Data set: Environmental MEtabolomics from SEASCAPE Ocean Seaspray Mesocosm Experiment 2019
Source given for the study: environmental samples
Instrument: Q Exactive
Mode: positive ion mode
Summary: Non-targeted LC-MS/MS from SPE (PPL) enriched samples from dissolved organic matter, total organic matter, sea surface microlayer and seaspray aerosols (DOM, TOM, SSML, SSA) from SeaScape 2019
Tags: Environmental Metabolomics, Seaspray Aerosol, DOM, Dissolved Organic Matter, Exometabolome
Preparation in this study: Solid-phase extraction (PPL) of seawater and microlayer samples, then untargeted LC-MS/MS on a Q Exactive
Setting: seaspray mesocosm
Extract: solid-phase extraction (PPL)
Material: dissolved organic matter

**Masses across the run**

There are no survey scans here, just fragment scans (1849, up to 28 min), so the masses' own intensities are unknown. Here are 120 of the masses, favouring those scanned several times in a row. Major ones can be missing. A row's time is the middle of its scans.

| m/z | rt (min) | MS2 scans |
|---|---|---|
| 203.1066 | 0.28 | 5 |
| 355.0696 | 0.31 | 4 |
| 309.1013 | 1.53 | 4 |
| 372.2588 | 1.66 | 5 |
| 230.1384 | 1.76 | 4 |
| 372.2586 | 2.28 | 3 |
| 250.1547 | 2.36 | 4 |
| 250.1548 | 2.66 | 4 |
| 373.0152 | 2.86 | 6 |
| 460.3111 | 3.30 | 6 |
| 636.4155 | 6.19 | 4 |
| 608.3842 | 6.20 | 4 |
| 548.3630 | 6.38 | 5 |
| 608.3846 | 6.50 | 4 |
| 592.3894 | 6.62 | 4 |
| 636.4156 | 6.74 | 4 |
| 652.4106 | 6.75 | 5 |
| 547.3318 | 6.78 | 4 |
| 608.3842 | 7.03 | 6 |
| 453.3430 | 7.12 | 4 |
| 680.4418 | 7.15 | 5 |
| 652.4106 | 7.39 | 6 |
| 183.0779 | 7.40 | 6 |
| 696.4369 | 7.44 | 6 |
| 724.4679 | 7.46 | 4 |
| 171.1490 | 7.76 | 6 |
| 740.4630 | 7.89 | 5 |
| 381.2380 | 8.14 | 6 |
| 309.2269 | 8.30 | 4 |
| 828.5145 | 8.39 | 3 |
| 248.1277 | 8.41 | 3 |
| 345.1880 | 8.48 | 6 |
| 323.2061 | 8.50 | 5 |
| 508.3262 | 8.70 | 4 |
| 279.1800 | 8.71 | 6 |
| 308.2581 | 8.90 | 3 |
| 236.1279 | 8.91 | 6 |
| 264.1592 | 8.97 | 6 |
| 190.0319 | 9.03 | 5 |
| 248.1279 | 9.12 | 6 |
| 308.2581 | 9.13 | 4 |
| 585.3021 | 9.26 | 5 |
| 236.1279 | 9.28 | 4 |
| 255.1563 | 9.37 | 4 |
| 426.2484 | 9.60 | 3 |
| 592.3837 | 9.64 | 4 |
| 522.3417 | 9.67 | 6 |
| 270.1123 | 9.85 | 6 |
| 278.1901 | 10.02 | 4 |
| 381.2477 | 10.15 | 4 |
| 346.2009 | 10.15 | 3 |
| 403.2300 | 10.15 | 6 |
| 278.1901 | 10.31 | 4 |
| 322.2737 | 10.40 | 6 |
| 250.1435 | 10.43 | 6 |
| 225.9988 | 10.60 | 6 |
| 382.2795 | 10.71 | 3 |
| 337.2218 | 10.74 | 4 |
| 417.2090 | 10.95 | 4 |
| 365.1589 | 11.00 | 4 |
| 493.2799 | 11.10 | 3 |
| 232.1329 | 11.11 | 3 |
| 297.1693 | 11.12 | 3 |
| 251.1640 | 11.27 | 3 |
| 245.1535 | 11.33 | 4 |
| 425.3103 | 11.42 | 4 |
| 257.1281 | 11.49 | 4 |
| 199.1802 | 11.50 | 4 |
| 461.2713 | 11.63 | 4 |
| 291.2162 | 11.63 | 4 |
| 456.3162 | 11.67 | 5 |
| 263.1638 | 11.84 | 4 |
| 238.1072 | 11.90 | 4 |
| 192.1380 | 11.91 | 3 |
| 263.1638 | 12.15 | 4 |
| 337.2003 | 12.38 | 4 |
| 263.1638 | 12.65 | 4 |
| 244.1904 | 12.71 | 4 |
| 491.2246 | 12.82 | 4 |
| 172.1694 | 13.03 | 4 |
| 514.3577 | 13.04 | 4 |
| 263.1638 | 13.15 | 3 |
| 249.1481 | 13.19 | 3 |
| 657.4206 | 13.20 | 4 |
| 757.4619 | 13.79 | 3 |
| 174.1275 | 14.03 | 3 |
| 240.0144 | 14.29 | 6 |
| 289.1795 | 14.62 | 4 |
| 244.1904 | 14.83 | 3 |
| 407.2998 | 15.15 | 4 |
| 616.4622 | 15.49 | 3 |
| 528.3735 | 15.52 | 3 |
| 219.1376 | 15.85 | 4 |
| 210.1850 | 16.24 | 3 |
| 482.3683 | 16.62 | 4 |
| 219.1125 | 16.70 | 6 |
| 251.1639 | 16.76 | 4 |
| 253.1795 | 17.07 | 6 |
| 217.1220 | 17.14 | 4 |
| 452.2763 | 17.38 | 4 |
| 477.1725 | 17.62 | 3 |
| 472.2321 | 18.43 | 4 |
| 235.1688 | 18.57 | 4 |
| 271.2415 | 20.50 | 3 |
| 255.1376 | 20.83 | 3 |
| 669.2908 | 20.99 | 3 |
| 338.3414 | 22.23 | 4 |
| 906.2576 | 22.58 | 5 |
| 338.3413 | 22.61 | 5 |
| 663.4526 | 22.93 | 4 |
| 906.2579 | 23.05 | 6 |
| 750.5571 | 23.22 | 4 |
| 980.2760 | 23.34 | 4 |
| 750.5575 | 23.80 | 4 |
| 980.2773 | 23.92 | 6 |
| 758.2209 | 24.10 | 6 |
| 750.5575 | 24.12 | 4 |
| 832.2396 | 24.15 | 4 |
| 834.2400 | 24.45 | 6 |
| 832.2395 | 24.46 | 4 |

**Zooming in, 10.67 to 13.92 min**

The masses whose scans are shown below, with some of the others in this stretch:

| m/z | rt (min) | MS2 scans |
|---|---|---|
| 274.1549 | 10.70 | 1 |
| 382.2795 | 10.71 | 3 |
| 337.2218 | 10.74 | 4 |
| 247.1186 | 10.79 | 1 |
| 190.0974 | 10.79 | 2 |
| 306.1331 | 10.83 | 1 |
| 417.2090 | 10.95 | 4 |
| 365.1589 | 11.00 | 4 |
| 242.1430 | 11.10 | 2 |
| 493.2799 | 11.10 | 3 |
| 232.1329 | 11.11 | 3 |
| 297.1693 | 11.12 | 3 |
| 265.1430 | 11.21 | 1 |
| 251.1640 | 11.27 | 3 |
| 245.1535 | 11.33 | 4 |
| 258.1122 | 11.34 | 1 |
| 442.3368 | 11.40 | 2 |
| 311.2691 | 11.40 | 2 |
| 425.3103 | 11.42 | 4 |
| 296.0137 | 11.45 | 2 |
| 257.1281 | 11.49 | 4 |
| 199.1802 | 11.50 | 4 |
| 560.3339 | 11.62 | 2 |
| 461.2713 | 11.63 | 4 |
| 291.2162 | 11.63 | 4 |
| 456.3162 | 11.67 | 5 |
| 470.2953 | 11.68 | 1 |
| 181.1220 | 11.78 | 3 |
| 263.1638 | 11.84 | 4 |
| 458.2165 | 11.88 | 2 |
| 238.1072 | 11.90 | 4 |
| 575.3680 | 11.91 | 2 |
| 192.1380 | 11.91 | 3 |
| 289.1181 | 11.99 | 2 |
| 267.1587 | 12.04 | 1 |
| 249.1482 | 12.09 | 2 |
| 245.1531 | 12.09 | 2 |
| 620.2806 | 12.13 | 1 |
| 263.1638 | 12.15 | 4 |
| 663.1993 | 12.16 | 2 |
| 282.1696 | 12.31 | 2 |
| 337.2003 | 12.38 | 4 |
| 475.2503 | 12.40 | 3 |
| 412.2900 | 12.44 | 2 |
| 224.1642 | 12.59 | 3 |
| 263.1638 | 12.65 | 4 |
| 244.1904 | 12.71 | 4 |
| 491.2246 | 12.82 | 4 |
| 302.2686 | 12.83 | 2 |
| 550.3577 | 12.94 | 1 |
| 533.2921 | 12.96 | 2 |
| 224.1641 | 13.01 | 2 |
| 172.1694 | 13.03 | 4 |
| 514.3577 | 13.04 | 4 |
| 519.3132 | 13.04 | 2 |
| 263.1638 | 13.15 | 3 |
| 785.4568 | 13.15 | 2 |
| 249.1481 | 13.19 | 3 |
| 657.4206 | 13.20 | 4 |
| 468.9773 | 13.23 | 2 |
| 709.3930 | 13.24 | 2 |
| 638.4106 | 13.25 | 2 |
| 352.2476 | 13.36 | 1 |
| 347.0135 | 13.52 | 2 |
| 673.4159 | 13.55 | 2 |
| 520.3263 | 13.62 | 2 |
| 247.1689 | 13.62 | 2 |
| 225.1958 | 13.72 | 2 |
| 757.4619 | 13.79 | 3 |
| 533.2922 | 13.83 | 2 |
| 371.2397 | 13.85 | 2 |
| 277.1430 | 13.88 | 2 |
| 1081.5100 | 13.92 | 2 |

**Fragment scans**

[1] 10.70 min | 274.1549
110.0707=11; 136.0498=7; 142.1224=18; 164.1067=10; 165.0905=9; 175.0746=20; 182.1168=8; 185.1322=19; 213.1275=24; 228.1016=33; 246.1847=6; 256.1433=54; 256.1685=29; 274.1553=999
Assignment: Mass differences fit H2O to 256.1433. Low-mass fragments fit 164.1067 C10H14NO+, 142.1224 C8H16NO+, 110.0707 C5H8N3+.

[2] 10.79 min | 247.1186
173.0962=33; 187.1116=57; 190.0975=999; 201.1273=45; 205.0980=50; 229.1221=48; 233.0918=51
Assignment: Likely formula C12H14N4O2 ([M+H]+, ion C12H15N4O2+). Estimated probability 0.87.
Peaks: m/z 190.0975 C10H12N3O+ (C2H3NO lost)

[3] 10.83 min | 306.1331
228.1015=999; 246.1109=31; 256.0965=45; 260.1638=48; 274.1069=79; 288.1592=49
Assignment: Likely formula C16H19NO5 ([M+H]+, ion C16H20NO5+). Estimated probability 0.89.
Structure candidates for C16H19NO5 [M+H]+, most likely first: COC1C=CC2=CC(=O)N3CCC4(O)COC(=O)CC4C23C1: 23% | COC(=O)C12CC(C)C(O)C(Cc3nc(OC)ccc31)C2=O: 3% | none of these: 74%
Peaks: m/z 228.1015 C14H14NO2+ (C2H6O3 lost) | m/z 256.0965 C15H14NO3+ | m/z 274.1069 C15H16NO4+ (CH4O lost)

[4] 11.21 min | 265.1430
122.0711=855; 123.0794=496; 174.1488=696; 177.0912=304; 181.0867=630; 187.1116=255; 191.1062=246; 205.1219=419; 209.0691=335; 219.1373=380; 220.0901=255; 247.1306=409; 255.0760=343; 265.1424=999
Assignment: Composition C15H21O4+; not identified further. This scan alone may not settle the call.

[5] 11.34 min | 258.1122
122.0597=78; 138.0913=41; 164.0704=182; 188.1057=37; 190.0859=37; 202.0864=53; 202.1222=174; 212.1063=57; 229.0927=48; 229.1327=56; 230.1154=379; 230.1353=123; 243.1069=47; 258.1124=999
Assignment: Likely formula C15H15NO3 ([M+H]+, ion C15H16NO3+).

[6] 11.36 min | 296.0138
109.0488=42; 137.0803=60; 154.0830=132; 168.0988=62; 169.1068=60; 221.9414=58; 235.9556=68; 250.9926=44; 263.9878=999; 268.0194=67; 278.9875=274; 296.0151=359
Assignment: Mass differences fit NH3 to 278.9875, CH4O to 263.9878. Tentative formulas, best first: C13H11ClNO3S+ 0.24; C6H12NNaO9P+ 0.13.

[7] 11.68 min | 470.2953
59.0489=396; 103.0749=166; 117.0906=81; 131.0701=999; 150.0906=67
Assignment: Likely formula C21H40O10 ([M+NH4]+, ion C21H44NO10+). Estimated probability 0.82.
Peaks: m/z 59.0489 C3H7O+ | m/z 103.0749 C5H11O2+ | m/z 117.0906 C6H13O2+ | m/z 131.0701 C6H11O3+ | m/z 150.0906 C9H12NO+

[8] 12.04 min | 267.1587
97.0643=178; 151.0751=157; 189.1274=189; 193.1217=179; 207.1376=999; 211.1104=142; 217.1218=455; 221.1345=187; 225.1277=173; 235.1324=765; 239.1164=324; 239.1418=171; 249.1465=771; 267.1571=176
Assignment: Likely formula C15H22O4 ([M+H]+, ion C15H23O4+). Estimated probability 0.82.
Peaks: m/z 97.0643 C6H9O+ (C9H14O3 lost) | m/z 151.0751 C9H11O2+ (C6H12O2 lost) | m/z 189.1274 C13H17O+ (C2H6O3 lost) | m/z 193.1217 C12H17O2+ (C3H6O2 lost) | m/z 207.1376 C13H19O2+ (C2H4O2 lost) | m/z 217.1218 C14H17O2+ | m/z 235.1324 C14H19O3+ (CH4O lost) | m/z 267.1571 C15H23O4+ (precursor)

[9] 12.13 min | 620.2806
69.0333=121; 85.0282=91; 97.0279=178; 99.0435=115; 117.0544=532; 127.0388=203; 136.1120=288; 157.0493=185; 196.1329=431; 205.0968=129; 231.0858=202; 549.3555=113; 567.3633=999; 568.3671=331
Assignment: Low-mass fragments fit 157.0493 C7H9O4+, 136.1120 C9H14N+, 127.0388 C6H7O3+, 117.0544 C5H9O3+, 99.0435 C5H7O2+, 97.0279 C5H5O2+, 85.0282 C4H5O2+, 69.0333 C4H5O+.

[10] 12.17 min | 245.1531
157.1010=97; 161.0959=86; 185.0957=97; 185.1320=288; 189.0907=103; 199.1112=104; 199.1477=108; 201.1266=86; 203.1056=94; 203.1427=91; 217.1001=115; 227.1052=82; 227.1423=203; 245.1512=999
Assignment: Mass differences fit H2O to 227.1423, CH2O2 to 199.1477, C2H6O to 199.1112, C2H4O2 to 185.1320. Low-mass fragments fit 157.1010 C12H13+.

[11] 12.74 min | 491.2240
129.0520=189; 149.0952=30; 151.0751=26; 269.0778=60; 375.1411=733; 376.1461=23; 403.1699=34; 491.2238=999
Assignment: Tentative composition C24H36NaO9+. Estimated probability 0.89.
Peaks: m/z 129.0520 C4H10NaO3+ | m/z 149.0952 C10H13O+ | m/z 269.0778 C14H14NaO4+ | m/z 375.1411 C18H24NaO7+ (C6H12O2 lost) | m/z 491.2238 C24H36NaO9+ (precursor)

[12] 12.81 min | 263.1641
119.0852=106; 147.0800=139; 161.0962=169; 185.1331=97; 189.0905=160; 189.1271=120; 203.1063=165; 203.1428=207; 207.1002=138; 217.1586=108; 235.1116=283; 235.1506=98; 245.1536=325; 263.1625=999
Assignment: Composition C16H23O3+; not identified further. Estimated probability 1.00.
Peaks: m/z 119.0852 C9H11+ (C7H12O3 lost) | m/z 147.0800 C10H11O+ (C6H12O2 lost) | m/z 161.0962 C11H13O+ (C5H10O2 lost) | m/z 189.0905 C12H13O2+ (C4H10O lost) | m/z 189.1271 C13H17O+ (C3H6O2 lost) | m/z 203.1063 C13H15O2+ (C3H8O lost) | m/z 203.1428 C14H19O+ (C2H4O2 lost) | m/z 217.1586 C15H21O+ (CH2O2 lost) | m/z 245.1536 C16H21O2+ (H2O lost) | m/z 263.1625 C16H23O3+ (precursor)

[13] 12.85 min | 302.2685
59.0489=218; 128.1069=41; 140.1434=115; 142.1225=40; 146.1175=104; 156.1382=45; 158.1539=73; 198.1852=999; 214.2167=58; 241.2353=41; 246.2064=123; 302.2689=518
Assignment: Composition C17H36NO3+; not identified further. Estimated probability 0.93.
Peaks: m/z 59.0489 C3H7O+ | m/z 128.1069 C7H14NO+ (C10H22O2 lost) | m/z 140.1434 C9H18N+ (C8H18O3 lost) | m/z 142.1225 C8H16NO+ (C9H20O2 lost) | m/z 146.1175 C7H16NO2+ (C10H20O lost) | m/z 156.1382 C9H18NO+ (C8H18O2 lost) | m/z 158.1539 C9H20NO+ (C8H16O2 lost) | m/z 198.1852 C12H24NO+ (C5H12O2 lost) | m/z 214.2167 C13H28NO+ (C4H8O2 lost) | m/z 246.2064 C13H28NO3+ (C4H8 lost) | m/z 302.2689 C17H36NO3+ (precursor)

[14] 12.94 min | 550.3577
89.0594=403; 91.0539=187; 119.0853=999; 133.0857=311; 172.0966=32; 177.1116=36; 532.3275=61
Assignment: Tentative formulas, best first: C27H52NO10+ 0.81. If C27H52NO10+: peaks explained: 133.0857 C6H13O3+, 119.0853 C9H11+, 91.0539 C7H7+, 89.0594 C4H9O2+.

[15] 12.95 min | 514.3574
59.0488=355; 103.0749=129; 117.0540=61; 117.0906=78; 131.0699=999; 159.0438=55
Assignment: Likely formula C24H48O10 ([M+NH4]+, ion C24H52NO10+). Estimated probability 0.98.
Structure candidates for C24H48O10 [M+NH4]+, most likely first: CC(O)COC(C)COC(C)COC(C)COC(C)COC(C)COC(C)COC(C)C(=O)O (in silico): 16% | CC(O)COC(C)COC(C)COC(C)C(=O)OC(C)COC(C)COC(C)COC(C)CO: 8% | CC(O)COC(C)COC(C)COC(C)COC(C)COC(C)COC(C)COCCC(=O)O: 4% | none of these: 72%
Peaks: m/z 59.0488 C3H7O+ | m/z 103.0749 C5H11O2+ | m/z 117.0540 C5H9O3+ | m/z 117.0906 C6H13O2+ | m/z 131.0699 C6H11O3+ | m/z 159.0438 C10H7O2+

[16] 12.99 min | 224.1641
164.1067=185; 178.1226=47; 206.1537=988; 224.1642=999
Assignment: Likely formula C13H21NO2 ([M+H]+, ion C13H22NO2+). Estimated probability 0.86.
Peaks: m/z 164.1067 C10H14NO+ (C3H8O lost) | m/z 178.1226 C11H16NO+ (C2H6O lost) | m/z 206.1537 C13H20NO+ (H2O lost) | m/z 224.1642 C13H22NO2+ (precursor)

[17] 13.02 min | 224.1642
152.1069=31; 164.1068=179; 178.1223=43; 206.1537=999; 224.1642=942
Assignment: Likely formula C13H21NO2 ([M+H]+, ion C13H22NO2+). Estimated probability 0.85.
Peaks: m/z 164.1068 C10H14NO+ (C3H8O lost) | m/z 178.1223 C11H16NO+ (C2H6O lost) | m/z 206.1537 C13H20NO+ (H2O lost) | m/z 224.1642 C13H22NO2+ (precursor)

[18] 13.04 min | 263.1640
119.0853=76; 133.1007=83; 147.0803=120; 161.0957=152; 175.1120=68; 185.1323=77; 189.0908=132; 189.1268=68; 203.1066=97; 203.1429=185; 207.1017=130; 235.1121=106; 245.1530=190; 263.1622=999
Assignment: Composition C16H23O3+; not identified further. Estimated probability 1.00.
Peaks: m/z 119.0853 C9H11+ (C7H12O3 lost) | m/z 133.1007 C10H13+ (C6H10O3 lost) | m/z 147.0803 C10H11O+ (C6H12O2 lost) | m/z 161.0957 C11H13O+ (C5H10O2 lost) | m/z 175.1120 C12H15O+ (C4H8O2 lost) | m/z 185.1323 C14H17+ (C2H6O3 lost) | m/z 189.0908 C12H13O2+ (C4H10O lost) | m/z 189.1268 C13H17O+ (C3H6O2 lost) | m/z 203.1066 C13H15O2+ (C3H8O lost) | m/z 203.1429 C14H19O+ (C2H4O2 lost) | m/z 207.1017 C12H15O3+ (C4H8 lost) | m/z 245.1530 C16H21O2+ (H2O lost) | m/z 263.1622 C16H23O3+ (precursor)

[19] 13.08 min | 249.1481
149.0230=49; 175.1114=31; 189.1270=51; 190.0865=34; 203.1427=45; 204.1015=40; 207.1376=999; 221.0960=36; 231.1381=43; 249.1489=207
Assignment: Composition C15H21O3+; not identified further. Estimated probability 1.00.
Peaks: m/z 149.0230 C8H5O3+ (C7H16 lost) | m/z 189.1270 C13H17O+ (C2H4O2 lost) | m/z 203.1427 C14H19O+ (CH2O2 lost) | m/z 207.1376 C13H19O2+ (C2H2O lost) | m/z 231.1381 C15H19O2+ (H2O lost) | m/z 249.1489 C15H21O3+ (precursor)

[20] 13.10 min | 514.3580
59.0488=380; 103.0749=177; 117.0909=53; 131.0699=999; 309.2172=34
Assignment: Likely formula C24H48O10 ([M+NH4]+, ion C24H52NO10+). Estimated probability 0.98.
Structure candidates for C24H48O10 [M+NH4]+, most likely first: CC(O)COC(C)COC(C)COC(C)COC(C)COC(C)COC(C)COC(C)C(=O)O (in silico): 16% | CC(O)COC(C)COC(C)COC(C)C(=O)OC(C)COC(C)COC(C)COC(C)CO: 8% | CC(O)COC(C)COC(C)COC(C)COC(C)COC(C)COC(C)COCCC(=O)O: 4% | none of these: 72%
Peaks: m/z 59.0488 C3H7O+ | m/z 103.0749 C5H11O2+ | m/z 117.0909 C6H13O2+ | m/z 131.0699 C6H11O3+

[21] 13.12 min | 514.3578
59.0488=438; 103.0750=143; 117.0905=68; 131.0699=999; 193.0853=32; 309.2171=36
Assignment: Likely formula C24H48O10 ([M+NH4]+, ion C24H52NO10+). Estimated probability 0.98.
Structure candidates for C24H48O10 [M+NH4]+, most likely first: CC(O)COC(C)COC(C)COC(C)COC(C)COC(C)COC(C)COC(C)C(=O)O (in silico): 16% | CC(O)COC(C)COC(C)COC(C)C(=O)OC(C)COC(C)COC(C)COC(C)CO: 8% | CC(O)COC(C)COC(C)COC(C)COC(C)COC(C)COC(C)COCCC(=O)O: 4% | none of these: 72%
Peaks: m/z 59.0488 C3H7O+ | m/z 103.0750 C5H11O2+ | m/z 117.0905 C6H13O2+ | m/z 131.0699 C6H11O3+

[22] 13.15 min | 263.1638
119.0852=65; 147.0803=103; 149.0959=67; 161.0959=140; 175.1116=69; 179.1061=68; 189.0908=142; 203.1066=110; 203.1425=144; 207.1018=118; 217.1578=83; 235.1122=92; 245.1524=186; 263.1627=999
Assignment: Composition C16H23O3+; not identified further. Estimated probability 1.00.
Peaks: m/z 119.0852 C9H11+ (C7H12O3 lost) | m/z 147.0803 C10H11O+ (C6H12O2 lost) | m/z 149.0959 C10H13O+ (C6H10O2 lost) | m/z 161.0959 C11H13O+ (C5H10O2 lost) | m/z 175.1116 C12H15O+ (C4H8O2 lost) | m/z 179.1061 C11H15O2+ (C5H8O lost) | m/z 189.0908 C12H13O2+ (C4H10O lost) | m/z 203.1066 C13H15O2+ (C3H8O lost) | m/z 203.1425 C14H19O+ (C2H4O2 lost) | m/z 207.1018 C12H15O3+ (C4H8 lost) | m/z 217.1578 C15H21O+ (CH2O2 lost) | m/z 245.1524 C16H21O2+ (H2O lost) | m/z 263.1627 C16H23O3+ (precursor)

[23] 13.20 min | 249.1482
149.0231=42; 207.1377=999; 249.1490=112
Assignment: Composition C15H21O3+; not identified further. Estimated probability 1.00.
Peaks: m/z 149.0231 C8H5O3+ (C7H16 lost) | m/z 207.1377 C13H19O2+ (C2H2O lost) | m/z 249.1490 C15H21O3+ (precursor)

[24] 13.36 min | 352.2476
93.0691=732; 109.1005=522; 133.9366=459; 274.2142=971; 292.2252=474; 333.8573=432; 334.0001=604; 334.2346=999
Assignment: Tentative composition C20H34NO4+.

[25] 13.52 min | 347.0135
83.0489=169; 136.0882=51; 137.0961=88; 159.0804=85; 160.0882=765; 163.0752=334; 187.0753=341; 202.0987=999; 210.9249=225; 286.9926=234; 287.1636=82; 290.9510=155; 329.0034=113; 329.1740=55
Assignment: Mass differences fit H2O to 329.0034, C4H8 to 290.9510, C2H4O2 to 286.9926. Low-mass fragments fit 137.0961 C9H13O+, 83.0489 C5H7O+.

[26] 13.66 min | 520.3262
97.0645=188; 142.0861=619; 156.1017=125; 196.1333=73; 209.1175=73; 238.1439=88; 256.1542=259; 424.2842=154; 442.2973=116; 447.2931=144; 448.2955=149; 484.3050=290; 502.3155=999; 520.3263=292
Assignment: Composition C29H46NO7+; not identified further. Estimated probability 0.93.
Peaks: m/z 97.0645 C6H9O+ | m/z 142.0861 C7H12NO2+ | m/z 156.1017 C8H14NO2+ | m/z 196.1333 C11H18NO2+ | m/z 209.1175 C12H17O3+ | m/z 238.1439 C13H20NO3+ | m/z 256.1542 C13H22NO4+ | m/z 424.2842 C27H38NO3+ | m/z 484.3050 C29H42NO5+ (2 H2O lost) | m/z 502.3155 C29H44NO6+ (H2O lost) | m/z 520.3263 C29H46NO7+ (precursor)

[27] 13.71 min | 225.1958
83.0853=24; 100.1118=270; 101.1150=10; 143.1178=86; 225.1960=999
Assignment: Dicyclohexylurea, O=C(NC1CCCCC1)NC1CCCCC1; C13H24N2O, [M+H]+. No standard was run. Estimated probability 0.98. Likely class: Organic carbonic acids and derivatives.
Structure candidates for C13H24N2O [M+H]+, most likely first: Dicyclohexylurea, O=C(NC1CCCCC1)NC1CCCCC1: 98% | none of these: 2%
Peaks: m/z 83.0853 C6H11+ (*C1CCCCC1) | m/z 100.1118 C6H14N+ (*NC1CCCCC1) | m/z 143.1178 C7H15N2O+ (*NC(=O)NC1CCCCC1) | m/z 225.1960 C13H25N2O+ (precursor)

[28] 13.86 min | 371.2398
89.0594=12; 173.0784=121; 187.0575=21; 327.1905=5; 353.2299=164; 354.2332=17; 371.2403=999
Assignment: Likely formula C18H36O6 ([M+Na]+, ion C18H36NaO6+). Estimated probability 0.99.
Peaks: m/z 89.0594 C4H9O2+ | m/z 173.0784 C6H14NaO4+ (C12H22O2 lost) | m/z 187.0575 C6H12NaO5+ (C12H24O lost) | m/z 353.2299 C18H34NaO5+ (H2O lost) | m/z 371.2403 C18H36NaO6+ (precursor)

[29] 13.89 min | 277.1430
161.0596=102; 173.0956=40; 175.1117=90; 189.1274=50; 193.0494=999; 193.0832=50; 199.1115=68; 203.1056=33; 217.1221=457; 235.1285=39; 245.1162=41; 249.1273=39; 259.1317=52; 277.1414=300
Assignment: Composition C16H21O4+; not identified further. Estimated probability 0.98.
Peaks: m/z 161.0596 C10H9O2+ (C6H12O2 lost) | m/z 175.1117 C12H15O+ (C4H6O3 lost) | m/z 189.1274 C13H17O+ (C3H4O3 lost) | m/z 193.0494 C10H9O4+ (C6H12 lost) | m/z 199.1115 C14H15O+ (C2H6O3 lost) | m/z 217.1221 C14H17O2+ (C2H4O2 lost) | m/z 245.1162 C15H17O3+ (CH4O lost) | m/z 259.1317 C16H19O3+ (H2O lost) | m/z 277.1414 C16H21O4+ (precursor)

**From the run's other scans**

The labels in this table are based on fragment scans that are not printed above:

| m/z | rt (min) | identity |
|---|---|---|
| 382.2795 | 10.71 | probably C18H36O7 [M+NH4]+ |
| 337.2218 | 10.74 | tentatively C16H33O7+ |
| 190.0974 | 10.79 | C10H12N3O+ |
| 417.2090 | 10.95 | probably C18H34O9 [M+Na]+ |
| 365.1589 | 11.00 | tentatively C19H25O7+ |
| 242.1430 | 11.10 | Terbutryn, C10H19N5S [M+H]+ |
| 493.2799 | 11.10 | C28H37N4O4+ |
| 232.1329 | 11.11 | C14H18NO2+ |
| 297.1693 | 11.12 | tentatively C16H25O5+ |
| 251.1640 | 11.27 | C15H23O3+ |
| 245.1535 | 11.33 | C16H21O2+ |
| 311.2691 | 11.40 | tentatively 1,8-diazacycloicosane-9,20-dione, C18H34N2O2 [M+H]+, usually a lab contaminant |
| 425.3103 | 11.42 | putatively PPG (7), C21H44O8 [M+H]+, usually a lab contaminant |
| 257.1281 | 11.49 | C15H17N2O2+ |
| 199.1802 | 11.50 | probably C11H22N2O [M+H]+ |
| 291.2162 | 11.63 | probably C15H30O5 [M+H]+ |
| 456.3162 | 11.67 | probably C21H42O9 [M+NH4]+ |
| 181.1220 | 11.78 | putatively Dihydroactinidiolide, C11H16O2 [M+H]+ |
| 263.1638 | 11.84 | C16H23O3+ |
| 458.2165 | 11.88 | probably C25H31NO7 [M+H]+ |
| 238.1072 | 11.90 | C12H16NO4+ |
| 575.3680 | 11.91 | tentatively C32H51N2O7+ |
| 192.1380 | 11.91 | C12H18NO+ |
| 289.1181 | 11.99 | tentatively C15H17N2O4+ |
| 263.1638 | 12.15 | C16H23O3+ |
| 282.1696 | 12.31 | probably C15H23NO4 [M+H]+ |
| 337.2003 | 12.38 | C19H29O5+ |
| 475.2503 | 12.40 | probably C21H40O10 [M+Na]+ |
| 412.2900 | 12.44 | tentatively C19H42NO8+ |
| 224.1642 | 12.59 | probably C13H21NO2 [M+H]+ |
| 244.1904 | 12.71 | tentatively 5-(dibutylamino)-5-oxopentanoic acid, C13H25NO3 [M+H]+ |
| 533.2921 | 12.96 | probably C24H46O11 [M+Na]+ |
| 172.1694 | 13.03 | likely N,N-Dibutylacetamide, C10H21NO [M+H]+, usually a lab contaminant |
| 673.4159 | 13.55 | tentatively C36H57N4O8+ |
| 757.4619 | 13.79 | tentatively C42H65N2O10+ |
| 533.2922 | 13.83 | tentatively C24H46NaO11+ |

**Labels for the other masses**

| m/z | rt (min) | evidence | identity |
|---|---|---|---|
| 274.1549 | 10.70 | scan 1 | not assigned |
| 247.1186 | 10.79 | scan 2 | probably C12H14N4O2 [M+H]+ |
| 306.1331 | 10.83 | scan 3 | probably C16H19NO5 [M+H]+ |
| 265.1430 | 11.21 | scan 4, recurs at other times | probably C15H21O4+ (perhaps background, or a peak's tail) |
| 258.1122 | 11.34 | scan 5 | probably C15H15NO3 [M+H]+ |
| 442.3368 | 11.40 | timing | probably [M+NH4]+ of the molecule that gives 425.3103 (putatively PPG (7)), usually a lab contaminant |
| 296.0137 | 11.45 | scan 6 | not assigned |
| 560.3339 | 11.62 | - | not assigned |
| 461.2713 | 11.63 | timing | probably [M+Na]+ of the molecule that gives 456.3162 (C21H42O9) |
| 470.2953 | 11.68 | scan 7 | probably C21H40O10 [M+NH4]+ |
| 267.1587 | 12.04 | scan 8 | probably C15H22O4 [M+H]+ |
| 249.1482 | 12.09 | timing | probably [M+H-H2O]+ of the molecule that gives 267.1587 (C15H22O4) |
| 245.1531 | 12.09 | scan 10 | not assigned |
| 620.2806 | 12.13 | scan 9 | not assigned |
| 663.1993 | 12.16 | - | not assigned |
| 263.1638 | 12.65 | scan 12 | C16H23O3+ |
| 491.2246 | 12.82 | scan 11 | tentatively C24H36NaO9+ |
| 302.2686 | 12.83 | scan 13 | C17H36NO3+ |
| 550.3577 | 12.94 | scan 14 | not assigned |
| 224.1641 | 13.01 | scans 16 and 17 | probably C13H21NO2 [M+H]+ |
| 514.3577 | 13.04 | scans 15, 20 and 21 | probably C24H48O10 [M+NH4]+ |
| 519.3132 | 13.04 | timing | probably [M+Na]+ of the molecule that gives 514.3577 (C24H48O10) |
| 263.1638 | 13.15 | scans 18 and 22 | C16H23O3+ |
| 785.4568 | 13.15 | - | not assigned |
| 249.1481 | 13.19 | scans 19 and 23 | C15H21O3+ |
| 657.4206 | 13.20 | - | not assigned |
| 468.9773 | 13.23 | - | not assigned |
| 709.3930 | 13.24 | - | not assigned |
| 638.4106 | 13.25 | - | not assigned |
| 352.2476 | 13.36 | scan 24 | tentatively C20H34NO4+ |
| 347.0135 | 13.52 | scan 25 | not assigned |
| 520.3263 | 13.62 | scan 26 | C29H46NO7+ |
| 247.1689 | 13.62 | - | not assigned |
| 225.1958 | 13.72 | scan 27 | Dicyclohexylurea, C13H24N2O [M+H]+, usually a lab contaminant |
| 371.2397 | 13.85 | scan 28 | probably C18H36O6 [M+Na]+ |
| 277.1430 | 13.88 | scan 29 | C16H21O4+ |
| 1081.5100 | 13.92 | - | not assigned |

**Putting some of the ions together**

- At 11.42 min, 2 masses probably come from one molecule, putatively PPG (7) (C21H44O8), usually a lab contaminant: 425.3103 [M+H]+ and 442.3368 [M+NH4]+.
- At 11.67 min, 2 masses probably come from one molecule, C21H42O9: 456.3162 [M+NH4]+ and 461.2713 [M+Na]+.
- At 12.04 min, 2 masses probably come from one molecule, C15H22O4: 267.1587 [M+H]+ and 249.1482 [M+H-H2O]+.
- At 13.04 min, 2 masses probably come from one molecule, C24H48O10: 514.3577 [M+NH4]+ and 519.3132 [M+Na]+.